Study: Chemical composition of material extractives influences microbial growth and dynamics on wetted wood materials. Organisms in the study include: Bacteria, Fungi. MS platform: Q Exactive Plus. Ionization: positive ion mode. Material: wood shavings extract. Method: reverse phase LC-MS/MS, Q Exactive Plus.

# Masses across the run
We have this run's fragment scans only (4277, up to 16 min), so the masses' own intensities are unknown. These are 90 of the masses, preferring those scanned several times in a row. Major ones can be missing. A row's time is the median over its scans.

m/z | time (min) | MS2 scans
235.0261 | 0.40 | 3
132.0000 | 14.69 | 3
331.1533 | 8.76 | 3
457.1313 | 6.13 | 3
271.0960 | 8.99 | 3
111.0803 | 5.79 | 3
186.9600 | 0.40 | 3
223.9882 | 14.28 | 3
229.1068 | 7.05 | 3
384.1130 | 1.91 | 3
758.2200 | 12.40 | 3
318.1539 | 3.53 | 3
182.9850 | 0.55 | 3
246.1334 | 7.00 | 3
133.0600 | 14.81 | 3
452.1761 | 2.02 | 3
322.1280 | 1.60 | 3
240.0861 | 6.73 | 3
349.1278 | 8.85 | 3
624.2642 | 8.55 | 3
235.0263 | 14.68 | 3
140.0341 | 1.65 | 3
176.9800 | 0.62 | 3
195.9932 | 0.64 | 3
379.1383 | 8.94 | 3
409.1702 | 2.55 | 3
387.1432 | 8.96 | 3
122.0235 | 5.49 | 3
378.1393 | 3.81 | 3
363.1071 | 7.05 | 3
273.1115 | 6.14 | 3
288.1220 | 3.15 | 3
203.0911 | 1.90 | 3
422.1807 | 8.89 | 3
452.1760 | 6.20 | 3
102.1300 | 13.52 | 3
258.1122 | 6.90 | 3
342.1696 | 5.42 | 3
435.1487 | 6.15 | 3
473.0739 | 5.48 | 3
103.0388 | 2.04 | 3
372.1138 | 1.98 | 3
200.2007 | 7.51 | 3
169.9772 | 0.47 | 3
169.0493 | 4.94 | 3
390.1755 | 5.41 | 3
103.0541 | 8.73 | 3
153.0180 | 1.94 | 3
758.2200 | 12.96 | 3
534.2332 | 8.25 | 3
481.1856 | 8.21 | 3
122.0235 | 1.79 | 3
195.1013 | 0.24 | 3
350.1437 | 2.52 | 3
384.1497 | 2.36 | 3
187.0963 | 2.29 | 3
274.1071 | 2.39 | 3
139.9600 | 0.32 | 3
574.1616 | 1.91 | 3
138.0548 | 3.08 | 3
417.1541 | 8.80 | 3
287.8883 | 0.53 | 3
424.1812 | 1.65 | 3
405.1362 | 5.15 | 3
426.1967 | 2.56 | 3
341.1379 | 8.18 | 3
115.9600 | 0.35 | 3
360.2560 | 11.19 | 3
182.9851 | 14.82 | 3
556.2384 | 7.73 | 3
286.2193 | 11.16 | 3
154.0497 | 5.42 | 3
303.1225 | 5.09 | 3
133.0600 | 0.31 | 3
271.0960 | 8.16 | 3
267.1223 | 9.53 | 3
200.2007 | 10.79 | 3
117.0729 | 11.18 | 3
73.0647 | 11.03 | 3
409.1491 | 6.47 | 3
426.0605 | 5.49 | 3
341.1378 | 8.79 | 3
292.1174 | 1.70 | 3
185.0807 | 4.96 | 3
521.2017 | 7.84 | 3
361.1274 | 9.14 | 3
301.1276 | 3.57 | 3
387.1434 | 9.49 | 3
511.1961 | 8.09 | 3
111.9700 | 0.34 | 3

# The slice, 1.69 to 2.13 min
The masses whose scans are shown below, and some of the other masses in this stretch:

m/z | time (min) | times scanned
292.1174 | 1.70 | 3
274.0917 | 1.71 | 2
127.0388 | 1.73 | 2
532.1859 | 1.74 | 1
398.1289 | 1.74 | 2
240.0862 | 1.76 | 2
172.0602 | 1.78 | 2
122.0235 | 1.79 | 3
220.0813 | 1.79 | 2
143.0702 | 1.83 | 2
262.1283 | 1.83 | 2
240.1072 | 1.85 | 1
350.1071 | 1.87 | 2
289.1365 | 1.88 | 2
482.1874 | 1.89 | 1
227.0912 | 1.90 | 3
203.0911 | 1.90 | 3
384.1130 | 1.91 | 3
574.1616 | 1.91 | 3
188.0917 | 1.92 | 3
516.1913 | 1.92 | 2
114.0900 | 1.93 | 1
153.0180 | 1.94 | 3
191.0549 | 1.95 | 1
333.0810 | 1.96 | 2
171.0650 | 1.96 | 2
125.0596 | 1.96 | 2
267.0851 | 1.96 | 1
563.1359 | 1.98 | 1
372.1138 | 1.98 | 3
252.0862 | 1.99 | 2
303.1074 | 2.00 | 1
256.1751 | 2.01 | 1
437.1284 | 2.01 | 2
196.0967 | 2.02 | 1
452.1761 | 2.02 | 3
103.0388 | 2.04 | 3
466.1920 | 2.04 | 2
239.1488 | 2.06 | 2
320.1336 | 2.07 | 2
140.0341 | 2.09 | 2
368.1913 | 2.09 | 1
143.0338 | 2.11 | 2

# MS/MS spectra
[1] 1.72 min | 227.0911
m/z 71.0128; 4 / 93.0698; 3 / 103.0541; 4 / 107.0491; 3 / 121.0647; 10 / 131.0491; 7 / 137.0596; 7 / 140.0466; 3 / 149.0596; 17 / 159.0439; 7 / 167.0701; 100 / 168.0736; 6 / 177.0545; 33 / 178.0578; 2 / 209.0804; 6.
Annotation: Likely formula C11H14O5 ([M+H]+, ion C11H15O5+).
Peak formulas, by exact mass:
  121.0647 = C8H9O+ (loss of C3H6O4)
  131.0491 = C9H7O+
  137.0596 = C8H9O2+ (loss of C3H6O3)
  149.0596 = C9H9O2+ (loss of C2H6O3)
  159.0439 = C10H7O2+
  167.0701 = C9H11O3+ (loss of C2H4O2)
  177.0545 = C10H9O3+
  209.0804 = C11H13O4+ (loss of H2O)

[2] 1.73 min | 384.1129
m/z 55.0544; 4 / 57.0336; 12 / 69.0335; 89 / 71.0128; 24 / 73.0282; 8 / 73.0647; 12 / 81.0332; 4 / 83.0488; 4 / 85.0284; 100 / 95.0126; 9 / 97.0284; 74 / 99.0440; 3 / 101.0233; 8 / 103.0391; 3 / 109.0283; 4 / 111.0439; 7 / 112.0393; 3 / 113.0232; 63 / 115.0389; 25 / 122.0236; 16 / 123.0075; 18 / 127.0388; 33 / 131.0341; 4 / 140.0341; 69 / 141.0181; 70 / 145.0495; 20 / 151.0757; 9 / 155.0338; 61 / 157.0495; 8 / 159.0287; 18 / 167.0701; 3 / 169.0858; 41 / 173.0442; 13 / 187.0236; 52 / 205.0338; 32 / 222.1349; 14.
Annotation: Best ion formula, uncertain: C13H22NO12+.
Peak formulas, by exact mass:
  57.0336 = C3H5O+
  69.0335 = C4H5O+
  71.0128 = C3H3O2+
  73.0282 = C3H5O2+
  73.0647 = C4H9O+
  85.0284 = C4H5O2+
  95.0126 = C5H3O2+
  97.0284 = C5H5O2+
  101.0233 = C4H5O3+
  109.0283 = C6H5O2+
  111.0439 = C6H7O2+
  113.0232 = C5H5O3+
  115.0389 = C5H7O3+
  127.0388 = C6H7O3+
  131.0341 = C5H7O4+
  141.0181 = C6H5O4+
  145.0495 = C6H9O4+
  151.0757 = C9H11O2+
  155.0338 = C7H7O4+
  157.0495 = C7H9O4+
  159.0287 = C6H7O5+
  169.0858 = C9H13O3+
  173.0442 = C7H9O5+
  187.0236 = C7H7O6+ (loss of C6H15NO6)
  205.0338 = C7H9O7+ (loss of C6H13NO5)

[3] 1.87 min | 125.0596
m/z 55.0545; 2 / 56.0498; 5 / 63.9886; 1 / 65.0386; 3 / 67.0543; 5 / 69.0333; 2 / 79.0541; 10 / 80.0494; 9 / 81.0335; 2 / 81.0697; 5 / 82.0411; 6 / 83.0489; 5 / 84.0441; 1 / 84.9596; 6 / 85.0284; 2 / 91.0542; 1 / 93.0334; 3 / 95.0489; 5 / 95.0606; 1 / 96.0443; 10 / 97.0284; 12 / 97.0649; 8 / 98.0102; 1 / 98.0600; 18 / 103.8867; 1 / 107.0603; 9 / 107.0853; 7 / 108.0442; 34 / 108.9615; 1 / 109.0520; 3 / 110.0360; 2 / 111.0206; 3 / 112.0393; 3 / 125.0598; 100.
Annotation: Likely formula C7H8O2 ([M+H]+, ion C7H9O2+).

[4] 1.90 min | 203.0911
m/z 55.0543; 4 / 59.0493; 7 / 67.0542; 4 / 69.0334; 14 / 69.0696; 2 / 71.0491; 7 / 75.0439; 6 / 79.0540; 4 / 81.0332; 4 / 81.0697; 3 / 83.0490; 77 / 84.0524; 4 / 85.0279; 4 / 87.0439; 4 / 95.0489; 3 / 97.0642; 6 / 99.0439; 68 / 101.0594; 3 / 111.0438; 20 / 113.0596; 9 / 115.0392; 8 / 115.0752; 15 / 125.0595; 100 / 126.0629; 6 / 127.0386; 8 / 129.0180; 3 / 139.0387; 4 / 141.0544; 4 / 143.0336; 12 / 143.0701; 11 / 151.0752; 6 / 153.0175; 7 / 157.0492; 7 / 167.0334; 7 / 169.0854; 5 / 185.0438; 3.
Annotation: Ion formula C9H15O5+; adduct and structure open.
Peak formulas, by exact mass:
  59.0493 = C3H7O+ (loss of C6H8O4)
  69.0334 = C4H5O+ (loss of C5H10O4)
  71.0491 = C4H7O+ (loss of C5H8O4)
  75.0439 = C3H7O2+ (loss of C6H8O3)
  79.0540 = C6H7+ (loss of C3H8O5)
  83.0490 = C5H7O+ (loss of C4H8O4)
  87.0439 = C4H7O2+ (loss of C5H8O3)
  97.0642 = C6H9O+ (loss of C3H6O4)
  99.0439 = C5H7O2+ (loss of C4H8O3)
  111.0438 = C6H7O2+ (loss of C3H8O3)
  113.0596 = C6H9O2+ (loss of C3H6O3)
  115.0392 = C5H7O3+ (loss of C4H8O2)
  115.0752 = C6H11O2+ (loss of C3H4O3)
  125.0595 = C7H9O2+ (loss of C2H6O3)
  127.0386 = C6H7O3+ (loss of C3H8O2)
  141.0544 = C7H9O3+ (loss of C2H6O2)
  143.0336 = C6H7O4+ (loss of C3H8O)
  143.0701 = C7H11O3+ (loss of C2H4O2)
  157.0492 = C7H9O4+ (loss of C2H6O)

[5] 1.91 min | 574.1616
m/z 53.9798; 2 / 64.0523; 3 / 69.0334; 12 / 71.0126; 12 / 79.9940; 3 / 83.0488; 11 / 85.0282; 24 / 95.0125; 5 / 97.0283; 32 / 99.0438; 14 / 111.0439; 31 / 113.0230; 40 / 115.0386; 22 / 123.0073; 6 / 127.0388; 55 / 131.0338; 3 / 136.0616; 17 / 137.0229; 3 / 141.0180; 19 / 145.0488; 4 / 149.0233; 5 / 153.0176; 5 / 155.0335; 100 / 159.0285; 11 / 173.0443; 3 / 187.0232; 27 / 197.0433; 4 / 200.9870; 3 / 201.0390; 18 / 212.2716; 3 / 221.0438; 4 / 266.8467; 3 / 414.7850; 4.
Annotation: Best ion formula, uncertain: C20H32NO18+.
Peak formulas, by exact mass:
  69.0334 = C4H5O+
  71.0126 = C3H3O2+
  83.0488 = C5H7O+
  85.0282 = C4H5O2+
  95.0125 = C5H3O2+
  97.0283 = C5H5O2+
  99.0438 = C5H7O2+
  111.0439 = C6H7O2+
  113.0230 = C5H5O3+
  115.0386 = C5H7O3+
  127.0388 = C6H7O3+
  141.0180 = C6H5O4+
  145.0488 = C6H9O4+
  149.0233 = C8H5O3+
  153.0176 = C7H5O4+
  155.0335 = C7H7O4+
  159.0285 = C6H7O5+
  187.0232 = C7H7O6+
  201.0390 = C8H9O6+

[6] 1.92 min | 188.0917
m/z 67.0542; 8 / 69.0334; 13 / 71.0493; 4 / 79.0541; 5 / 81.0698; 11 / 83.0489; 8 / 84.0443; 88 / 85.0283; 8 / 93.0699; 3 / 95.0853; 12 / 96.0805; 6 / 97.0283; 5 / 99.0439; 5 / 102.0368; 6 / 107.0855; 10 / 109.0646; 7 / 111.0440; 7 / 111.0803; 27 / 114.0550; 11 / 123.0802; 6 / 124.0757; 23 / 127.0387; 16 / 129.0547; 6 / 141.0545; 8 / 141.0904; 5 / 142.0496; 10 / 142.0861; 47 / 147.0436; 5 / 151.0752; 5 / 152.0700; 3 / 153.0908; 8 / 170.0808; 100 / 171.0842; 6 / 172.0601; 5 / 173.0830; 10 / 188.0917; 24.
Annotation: Likely formula C8H13NO4 ([M+H]+, ion C8H14NO4+). Likely class: Carboxylic acids and derivatives.
Peak formulas, by exact mass:
  67.0542 = C5H7+ (loss of C3H7NO4)
  69.0334 = C4H5O+ (loss of C4H9NO3)
  71.0493 = C4H7O+ (loss of C4H7NO3)
  79.0541 = C6H7+ (loss of C2H7NO4)
  81.0698 = C6H9+ (loss of C2H5NO4)
  83.0489 = C5H7O+ (loss of C3H7NO3)
  84.0443 = C4H6NO+ (loss of C4H8O3)
  85.0283 = C4H5O2+ (loss of C4H9NO2)
  95.0853 = C7H11+ (loss of CH3NO4)
  96.0805 = C6H10N+ (loss of C2H4O4)
  97.0283 = C5H5O2+ (loss of C3H9NO2)
  99.0439 = C5H7O2+ (loss of C3H7NO2)
  109.0646 = C7H9O+ (loss of CH5NO3)
  111.0440 = C6H7O2+ (loss of C2H7NO2)
  111.0803 = C7H11O+ (loss of CH3NO3)
  114.0550 = C5H8NO2+ (loss of C3H6O2)
  124.0757 = C7H10NO+ (loss of CH2O2 + H2O)
  127.0387 = C6H7O3+ (loss of C2H7NO)
  129.0547 = C6H9O3+ (loss of C2H5NO)
  141.0545 = C7H9O3+ (loss of CH5NO)
  142.0496 = C6H8NO3+ (loss of C2H6O)
  142.0861 = C7H12NO2+ (loss of CH2O2)
  170.0808 = C8H12NO3+ (loss of H2O)
  172.0601 = C7H10NO4+ (loss of CH4)
  188.0917 = C8H14NO4+ precursor

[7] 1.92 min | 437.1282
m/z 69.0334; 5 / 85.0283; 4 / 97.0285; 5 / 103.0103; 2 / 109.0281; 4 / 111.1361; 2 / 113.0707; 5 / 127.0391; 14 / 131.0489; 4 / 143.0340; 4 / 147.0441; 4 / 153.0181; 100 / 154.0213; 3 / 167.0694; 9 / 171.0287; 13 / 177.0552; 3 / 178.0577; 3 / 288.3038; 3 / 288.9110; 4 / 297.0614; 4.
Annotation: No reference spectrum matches. No confident formula. Fragments with one fitting formula: 171.0287 C7H7O5+, 127.0391 C6H7O3+, 113.0707 C5H9N2O+.

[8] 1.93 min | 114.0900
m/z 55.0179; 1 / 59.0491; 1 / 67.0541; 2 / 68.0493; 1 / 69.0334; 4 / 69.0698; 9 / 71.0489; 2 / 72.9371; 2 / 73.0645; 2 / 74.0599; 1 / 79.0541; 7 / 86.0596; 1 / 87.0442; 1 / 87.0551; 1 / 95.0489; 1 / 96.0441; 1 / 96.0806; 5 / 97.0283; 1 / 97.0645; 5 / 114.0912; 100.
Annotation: Likely formula C6H11NO ([M+H]+, ion C6H12NO+).
Peak formulas, by exact mass:
  55.0179 = C3H3O+ (loss of C3H9N)
  59.0491 = C3H7O+ (loss of C3H5N)
  67.0541 = C5H7+ (loss of CH5NO)
  68.0493 = C4H6N+ (loss of C2H6O)
  69.0334 = C4H5O+ (loss of C2H7N)
  69.0698 = C5H9+ (loss of CH3NO)
  71.0489 = C4H7O+ (loss of C2H5N)
  73.0645 = C4H9O+ (loss of C2H3N)
  74.0599 = C3H8NO+ (loss of C3H4)
  79.0541 = C6H7+ (loss of H2O + NH3)
  86.0596 = C4H8NO+ (loss of C2H4)
  96.0806 = C6H10N+ (loss of H2O)
  97.0645 = C6H9O+ (loss of NH3)
  114.0912 = C6H12NO+ precursor

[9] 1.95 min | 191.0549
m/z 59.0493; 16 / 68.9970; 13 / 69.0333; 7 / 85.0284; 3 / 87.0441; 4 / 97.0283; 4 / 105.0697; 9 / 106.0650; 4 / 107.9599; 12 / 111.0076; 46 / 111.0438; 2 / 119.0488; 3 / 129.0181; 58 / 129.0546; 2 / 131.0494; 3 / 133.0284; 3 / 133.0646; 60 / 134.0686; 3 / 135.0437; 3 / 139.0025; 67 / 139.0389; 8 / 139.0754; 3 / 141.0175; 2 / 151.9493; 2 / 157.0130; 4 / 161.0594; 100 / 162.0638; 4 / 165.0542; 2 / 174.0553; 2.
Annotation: Likely formula C7H10O6 ([M+H]+, ion C7H11O6+).
Peak formulas, by exact mass:
  59.0493 = C3H7O+ (loss of C4H4O5)
  68.9970 = C3HO2+ (loss of C4H10O4)
  69.0333 = C4H5O+ (loss of C3H6O5)
  87.0441 = C4H7O2+ (loss of C3H4O4)
  111.0076 = C5H3O3+
  129.0181 = C5H5O4+ (loss of C2H6O2)
  157.0130 = C6H5O5+

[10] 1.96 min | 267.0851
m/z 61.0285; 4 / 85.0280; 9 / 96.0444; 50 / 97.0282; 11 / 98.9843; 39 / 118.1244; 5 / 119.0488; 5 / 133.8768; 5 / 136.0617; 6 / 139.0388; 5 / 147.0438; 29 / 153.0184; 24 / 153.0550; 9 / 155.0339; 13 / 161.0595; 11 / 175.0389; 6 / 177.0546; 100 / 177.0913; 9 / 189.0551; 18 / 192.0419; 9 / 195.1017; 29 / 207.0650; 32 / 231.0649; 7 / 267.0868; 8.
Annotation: Best ion formula, uncertain: C13H15O6+.
Peak formulas, by exact mass:
  61.0285 = C2H5O2+
  85.0280 = C4H5O2+ (loss of C9H10O4)
  97.0282 = C5H5O2+ (loss of C8H10O4)
  119.0488 = C8H7O+ (loss of C5H8O5)
  139.0388 = C7H7O3+ (loss of C6H8O3)
  147.0438 = C9H7O2+ (loss of C4H8O4)
  153.0184 = C7H5O4+ (loss of C6H10O2)
  153.0550 = C8H9O3+ (loss of C5H6O3)
  155.0339 = C7H7O4+ (loss of C6H8O2)
  161.0595 = C10H9O2+ (loss of C3H6O4)
  175.0389 = C10H7O3+ (loss of C3H8O3)
  177.0546 = C10H9O3+ (loss of C3H6O3)
  177.0913 = C11H13O2+ (loss of C2H2O4)
  189.0551 = C11H9O3+ (loss of C2H6O3)
  195.1017 = C11H15O3+ (loss of C2O3)
  207.0650 = C11H11O4+ (loss of C2H4O2)
  231.0649 = C13H11O4+ (loss of 2 H2O)
  267.0868 = C13H15O6+ precursor

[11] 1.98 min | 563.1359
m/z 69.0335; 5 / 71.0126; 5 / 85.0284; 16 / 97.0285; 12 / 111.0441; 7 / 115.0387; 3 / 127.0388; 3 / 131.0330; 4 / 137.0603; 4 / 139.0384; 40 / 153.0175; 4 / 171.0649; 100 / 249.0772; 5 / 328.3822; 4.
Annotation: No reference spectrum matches. No confident formula. Fragments with one fitting formula: 171.0649 C8H11O4+, 139.0384 C7H7O3+, 111.0441 C6H7O2+, 97.0285 C5H5O2+, 85.0284 C4H5O2+.

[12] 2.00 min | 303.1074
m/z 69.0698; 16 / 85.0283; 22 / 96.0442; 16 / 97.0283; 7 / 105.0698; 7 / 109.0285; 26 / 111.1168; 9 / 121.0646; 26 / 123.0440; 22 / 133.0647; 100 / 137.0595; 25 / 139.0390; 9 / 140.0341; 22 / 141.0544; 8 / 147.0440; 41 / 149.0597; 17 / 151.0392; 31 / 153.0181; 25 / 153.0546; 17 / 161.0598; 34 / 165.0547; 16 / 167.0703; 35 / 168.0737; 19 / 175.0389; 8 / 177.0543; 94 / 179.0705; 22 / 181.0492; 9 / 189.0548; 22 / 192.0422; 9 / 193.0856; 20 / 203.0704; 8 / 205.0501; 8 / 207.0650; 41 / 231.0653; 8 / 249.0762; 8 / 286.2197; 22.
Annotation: Likely formula C13H18O8 ([M+H]+, ion C13H19O8+).
Peak formulas, by exact mass:
  69.0698 = C5H9+
  85.0283 = C4H5O2+
  97.0283 = C5H5O2+
  105.0698 = C8H9+ (loss of C5H10O8)
  109.0285 = C6H5O2+ (loss of C7H14O6)
  111.1168 = C8H15+ (loss of C5H4O8)
  121.0646 = C8H9O+ (loss of C5H10O7)
  123.0440 = C7H7O2+ (loss of C6H12O6)
  133.0647 = C9H9O+ (loss of C4H10O7)
  137.0595 = C8H9O2+ (loss of C5H10O6)
  139.0390 = C7H7O3+ (loss of C6H12O5)
  141.0544 = C7H9O3+ (loss of C6H10O5)
  147.0440 = C9H7O2+
  149.0597 = C9H9O2+ (loss of C4H10O6)
  151.0392 = C8H7O3+ (loss of C5H12O5)
  153.0181 = C7H5O4+ (loss of C6H14O4)
  153.0546 = C8H9O3+ (loss of C5H10O5)
  161.0598 = C10H9O2+
  165.0547 = C9H9O3+ (loss of C4H10O5)
  167.0703 = C9H11O3+ (loss of C4H8O5)
  175.0389 = C10H7O3+
  177.0543 = C10H9O3+
  179.0705 = C10H11O3+ (loss of C3H8O5)
  181.0492 = C9H9O4+ (loss of C4H10O4)
  189.0548 = C11H9O3+
  193.0856 = C11H13O3+ (loss of C2H6O5)
  203.0704 = C12H11O3+
  205.0501 = C11H9O4+
  207.0650 = C11H11O4+
  231.0653 = C13H11O4+
  249.0762 = C13H13O5+ (loss of 3 H2O)
Structure candidates for C13H18O8 [M+H]+, most likely first:
  0.18 Tachioside, COc1cc(OC2OC(CO)C(O)C(O)C2O)ccc1O
  0.82 something else

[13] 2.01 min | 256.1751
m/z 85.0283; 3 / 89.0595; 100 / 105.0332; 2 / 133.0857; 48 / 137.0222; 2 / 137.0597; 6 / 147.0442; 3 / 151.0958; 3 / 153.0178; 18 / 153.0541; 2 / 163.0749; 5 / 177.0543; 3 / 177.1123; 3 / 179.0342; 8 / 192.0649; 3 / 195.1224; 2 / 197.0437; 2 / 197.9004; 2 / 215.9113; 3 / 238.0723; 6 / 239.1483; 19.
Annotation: [M+NH4]+ of C10H22O6, probably pentaethylene glycol, OCCOCCOCCOCCOCCO. Likely class: Organooxygen compounds.
Peak formulas, by exact mass:
  89.0595 = C4H9O2+ from *CCOCCO
  133.0857 = C6H13O3+ from *CCOCCOCCO
  137.0597 = C8H9O2+
  239.1483 = C10H23O6+ (loss of NH3)
Structure candidates for C10H22O6 [M+NH4]+, most likely first:
  0.86 pentaethylene glycol, OCCOCCOCCOCCOCCO
  0.14 something else

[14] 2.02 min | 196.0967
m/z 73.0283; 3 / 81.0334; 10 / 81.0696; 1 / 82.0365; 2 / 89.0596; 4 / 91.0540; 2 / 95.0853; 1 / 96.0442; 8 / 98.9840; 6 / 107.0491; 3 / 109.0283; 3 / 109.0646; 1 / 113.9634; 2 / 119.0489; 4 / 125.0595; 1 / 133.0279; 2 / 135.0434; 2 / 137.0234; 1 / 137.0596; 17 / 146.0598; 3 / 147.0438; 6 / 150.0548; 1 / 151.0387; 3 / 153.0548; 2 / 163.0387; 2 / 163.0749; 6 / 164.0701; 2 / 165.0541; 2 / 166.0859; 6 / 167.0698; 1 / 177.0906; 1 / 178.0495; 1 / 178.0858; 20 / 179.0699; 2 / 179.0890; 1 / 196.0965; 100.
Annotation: Ion formula C10H14NO3+; adduct and structure open.
Peak formulas, by exact mass:
  73.0283 = C3H5O2+ (loss of C7H9NO)
  81.0334 = C5H5O+ (loss of C5H9NO2)
  81.0696 = C6H9+ (loss of C4H5NO3)
  89.0596 = C4H9O2+ (loss of C6H5NO)
  91.0540 = C7H7+ (loss of C3H7NO3)
  95.0853 = C7H11+ (loss of C3H3NO3)
  96.0442 = C5H6NO+ (loss of C5H8O2)
  107.0491 = C7H7O+ (loss of C3H7NO2)
  109.0283 = C6H5O2+ (loss of C4H9NO)
  109.0646 = C7H9O+ (loss of C3H5NO2)
  119.0489 = C8H7O+ (loss of C2H7NO2)
  125.0595 = C7H9O2+ (loss of C3H5NO)
  133.0279 = C8H5O2+
  135.0434 = C8H7O2+ (loss of C2H7NO)
  137.0596 = C8H9O2+ (loss of C2H5NO)
  146.0598 = C9H8NO+
  147.0438 = C9H7O2+
  150.0548 = C8H8NO2+ (loss of C2H6O)
  151.0387 = C8H7O3+ (loss of C2H7N)
  153.0548 = C8H9O3+ (loss of C2H5N)
  164.0701 = C9H10NO2+ (loss of CH4O)
  165.0541 = C9H9O3+ (loss of CH5N)
  166.0859 = C9H12NO2+ (loss of CH2O)
  167.0698 = C9H11O3+ (loss of CH3N)
  178.0858 = C10H12NO2+ (loss of H2O)
  179.0699 = C10H11O3+ (loss of NH3)
  196.0965 = C10H14NO3+ precursor

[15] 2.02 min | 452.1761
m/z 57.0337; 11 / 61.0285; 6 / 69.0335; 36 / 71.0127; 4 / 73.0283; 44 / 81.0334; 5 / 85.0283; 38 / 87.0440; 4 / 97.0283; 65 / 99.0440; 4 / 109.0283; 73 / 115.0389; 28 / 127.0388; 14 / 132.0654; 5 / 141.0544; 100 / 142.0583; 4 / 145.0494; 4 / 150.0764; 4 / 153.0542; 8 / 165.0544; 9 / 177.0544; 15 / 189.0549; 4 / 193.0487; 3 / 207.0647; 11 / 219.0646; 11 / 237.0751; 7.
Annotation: Likely formula C18H26O12 ([M+NH4]+, ion C18H30NO12+). Likely class: Organooxygen compounds.
Peak formulas, by exact mass:
  57.0337 = C3H5O+
  61.0285 = C2H5O2+
  69.0335 = C4H5O+
  71.0127 = C3H3O2+
  73.0283 = C3H5O2+
  81.0334 = C5H5O+
  85.0283 = C4H5O2+
  87.0440 = C4H7O2+
  97.0283 = C5H5O2+
  109.0283 = C6H5O2+
  115.0389 = C5H7O3+
  127.0388 = C6H7O3+
  141.0544 = C7H9O3+
  145.0494 = C6H9O4+
  153.0542 = C8H9O3+
  165.0544 = C9H9O3+
  177.0544 = C10H9O3+
  207.0647 = C11H11O4+
  219.0646 = C12H11O4+
  237.0751 = C12H13O5+

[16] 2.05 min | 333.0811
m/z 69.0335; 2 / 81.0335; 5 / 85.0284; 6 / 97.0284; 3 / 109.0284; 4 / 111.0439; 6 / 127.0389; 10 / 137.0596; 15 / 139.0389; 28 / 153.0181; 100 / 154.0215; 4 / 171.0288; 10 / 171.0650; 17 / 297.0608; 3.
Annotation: Ion formula C13H17O10+; adduct and structure open.
Peak formulas, by exact mass:
  81.0335 = C5H5O+
  85.0284 = C4H5O2+
  111.0439 = C6H7O2+
  127.0389 = C6H7O3+
  137.0596 = C8H9O2+ (loss of C5H8O8)
  139.0389 = C7H7O3+ (loss of C6H10O7)
  153.0181 = C7H5O4+ (loss of C6H12O6)
  171.0288 = C7H7O5+ (loss of C6H10O5)
  171.0650 = C8H11O4+ (loss of C5H6O6)

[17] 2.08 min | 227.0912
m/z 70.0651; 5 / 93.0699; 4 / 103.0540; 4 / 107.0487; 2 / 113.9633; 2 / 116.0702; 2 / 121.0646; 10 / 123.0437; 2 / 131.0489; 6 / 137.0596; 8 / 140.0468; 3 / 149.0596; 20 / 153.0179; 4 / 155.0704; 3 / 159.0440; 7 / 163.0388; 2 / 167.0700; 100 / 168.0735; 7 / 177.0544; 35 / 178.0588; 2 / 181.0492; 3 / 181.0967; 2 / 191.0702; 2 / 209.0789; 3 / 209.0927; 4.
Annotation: Likely formula C11H14O5 ([M+H]+, ion C11H15O5+).
Peak formulas, by exact mass:
  121.0646 = C8H9O+ (loss of C3H6O4)
  131.0489 = C9H7O+
  137.0596 = C8H9O2+ (loss of C3H6O3)
  149.0596 = C9H9O2+ (loss of C2H6O3)
  153.0179 = C7H5O4+ (loss of C4H10O)
  159.0440 = C10H7O2+
  167.0700 = C9H11O3+ (loss of C2H4O2)
  177.0544 = C10H9O3+

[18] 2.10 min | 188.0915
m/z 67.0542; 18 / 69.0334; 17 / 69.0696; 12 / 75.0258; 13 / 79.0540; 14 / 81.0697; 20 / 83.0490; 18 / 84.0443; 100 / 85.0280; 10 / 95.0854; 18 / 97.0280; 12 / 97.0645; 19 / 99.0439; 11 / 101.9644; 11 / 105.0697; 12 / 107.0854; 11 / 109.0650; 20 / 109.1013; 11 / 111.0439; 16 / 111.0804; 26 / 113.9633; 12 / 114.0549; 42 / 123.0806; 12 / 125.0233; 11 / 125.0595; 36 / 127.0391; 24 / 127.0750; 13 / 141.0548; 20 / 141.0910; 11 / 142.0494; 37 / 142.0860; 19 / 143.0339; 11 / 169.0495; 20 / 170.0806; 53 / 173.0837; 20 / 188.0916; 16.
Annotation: Likely formula C8H13NO4 ([M+H]+, ion C8H14NO4+).
Peak formulas, by exact mass:
  67.0542 = C5H7+ (loss of C3H7NO4)
  69.0334 = C4H5O+ (loss of C4H9NO3)
  69.0696 = C5H9+ (loss of C3H5NO4)
  79.0540 = C6H7+ (loss of C2H7NO4)
  81.0697 = C6H9+ (loss of C2H5NO4)
  83.0490 = C5H7O+ (loss of C3H7NO3)
  84.0443 = C4H6NO+ (loss of C4H8O3)
  85.0280 = C4H5O2+ (loss of C4H9NO2)
  95.0854 = C7H11+ (loss of CH3NO4)
  97.0280 = C5H5O2+ (loss of C3H9NO2)
  97.0645 = C6H9O+ (loss of C2H5NO3)
  99.0439 = C5H7O2+ (loss of C3H7NO2)
  109.0650 = C7H9O+ (loss of CH5NO3)
  111.0439 = C6H7O2+ (loss of C2H7NO2)
  111.0804 = C7H11O+ (loss of CH3NO3)
  114.0549 = C5H8NO2+ (loss of C3H6O2)
  125.0233 = C6H5O3+
  125.0595 = C7H9O2+ (loss of CH5NO2)
  127.0391 = C6H7O3+ (loss of C2H7NO)
  127.0750 = C7H11O2+ (loss of CH3NO2)
  141.0548 = C7H9O3+ (loss of CH5NO)
  142.0494 = C6H8NO3+ (loss of C2H6O)
  142.0860 = C7H12NO2+ (loss of CH2O2)
  143.0339 = C6H7O4+ (loss of C2H7N)
  170.0806 = C8H12NO3+ (loss of H2O)
  188.0916 = C8H14NO4+ precursor

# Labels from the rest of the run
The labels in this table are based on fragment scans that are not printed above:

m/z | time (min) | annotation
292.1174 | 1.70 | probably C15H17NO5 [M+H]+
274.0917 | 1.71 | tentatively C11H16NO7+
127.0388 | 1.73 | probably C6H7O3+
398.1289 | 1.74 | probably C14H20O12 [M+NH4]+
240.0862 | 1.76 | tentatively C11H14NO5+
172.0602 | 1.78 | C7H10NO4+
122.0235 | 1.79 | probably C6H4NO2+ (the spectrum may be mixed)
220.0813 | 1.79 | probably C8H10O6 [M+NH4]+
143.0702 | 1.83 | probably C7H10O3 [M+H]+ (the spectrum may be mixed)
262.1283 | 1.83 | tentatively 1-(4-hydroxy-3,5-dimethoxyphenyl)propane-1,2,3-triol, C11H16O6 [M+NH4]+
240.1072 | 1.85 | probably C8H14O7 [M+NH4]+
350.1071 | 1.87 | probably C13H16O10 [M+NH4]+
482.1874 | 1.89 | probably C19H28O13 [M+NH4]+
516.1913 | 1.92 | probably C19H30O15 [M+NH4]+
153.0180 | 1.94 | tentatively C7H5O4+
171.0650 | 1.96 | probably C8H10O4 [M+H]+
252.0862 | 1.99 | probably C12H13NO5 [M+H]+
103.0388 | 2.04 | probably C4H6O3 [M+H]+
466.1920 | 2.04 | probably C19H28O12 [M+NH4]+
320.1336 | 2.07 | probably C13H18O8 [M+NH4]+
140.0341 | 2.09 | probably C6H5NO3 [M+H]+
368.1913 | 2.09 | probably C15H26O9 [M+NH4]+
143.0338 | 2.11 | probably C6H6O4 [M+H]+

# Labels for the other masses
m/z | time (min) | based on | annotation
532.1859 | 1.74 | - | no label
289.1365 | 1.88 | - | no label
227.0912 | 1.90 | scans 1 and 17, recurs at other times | probably C11H14O5 [M+H]+ (perhaps background, or a peak's tail)
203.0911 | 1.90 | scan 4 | C9H15O5+
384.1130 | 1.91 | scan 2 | tentatively C13H22NO12+
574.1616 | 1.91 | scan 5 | tentatively C20H32NO18+
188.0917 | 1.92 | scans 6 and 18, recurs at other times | probably C8H13NO4 [M+H]+ (perhaps background, or a peak's tail)
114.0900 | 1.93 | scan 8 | probably C6H11NO [M+H]+
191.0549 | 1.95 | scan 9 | probably C7H10O6 [M+H]+
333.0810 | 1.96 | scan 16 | C13H17O10+
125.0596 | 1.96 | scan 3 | probably C7H8O2 [M+H]+
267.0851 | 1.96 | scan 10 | tentatively C13H15O6+
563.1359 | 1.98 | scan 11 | no label
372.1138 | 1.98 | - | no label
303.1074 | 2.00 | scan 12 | probably C13H18O8 [M+H]+
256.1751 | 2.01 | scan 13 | likely pentaethylene glycol, C10H22O6 [M+NH4]+, usually a lab contaminant
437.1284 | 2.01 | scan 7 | no label
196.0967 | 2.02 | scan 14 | C10H14NO3+
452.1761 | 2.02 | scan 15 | probably C18H26O12 [M+NH4]+
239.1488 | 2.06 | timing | probably [M+H]+ of the molecule that gives 256.1751 (likely pentaethylene glycol), usually a lab contaminant

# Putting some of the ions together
- At 2.01 min, 2 masses probably come from one molecule, likely pentaethylene glycol (C10H22O6), usually a lab contaminant: 256.1751 [M+NH4]+ and 239.1488 [M+H]+.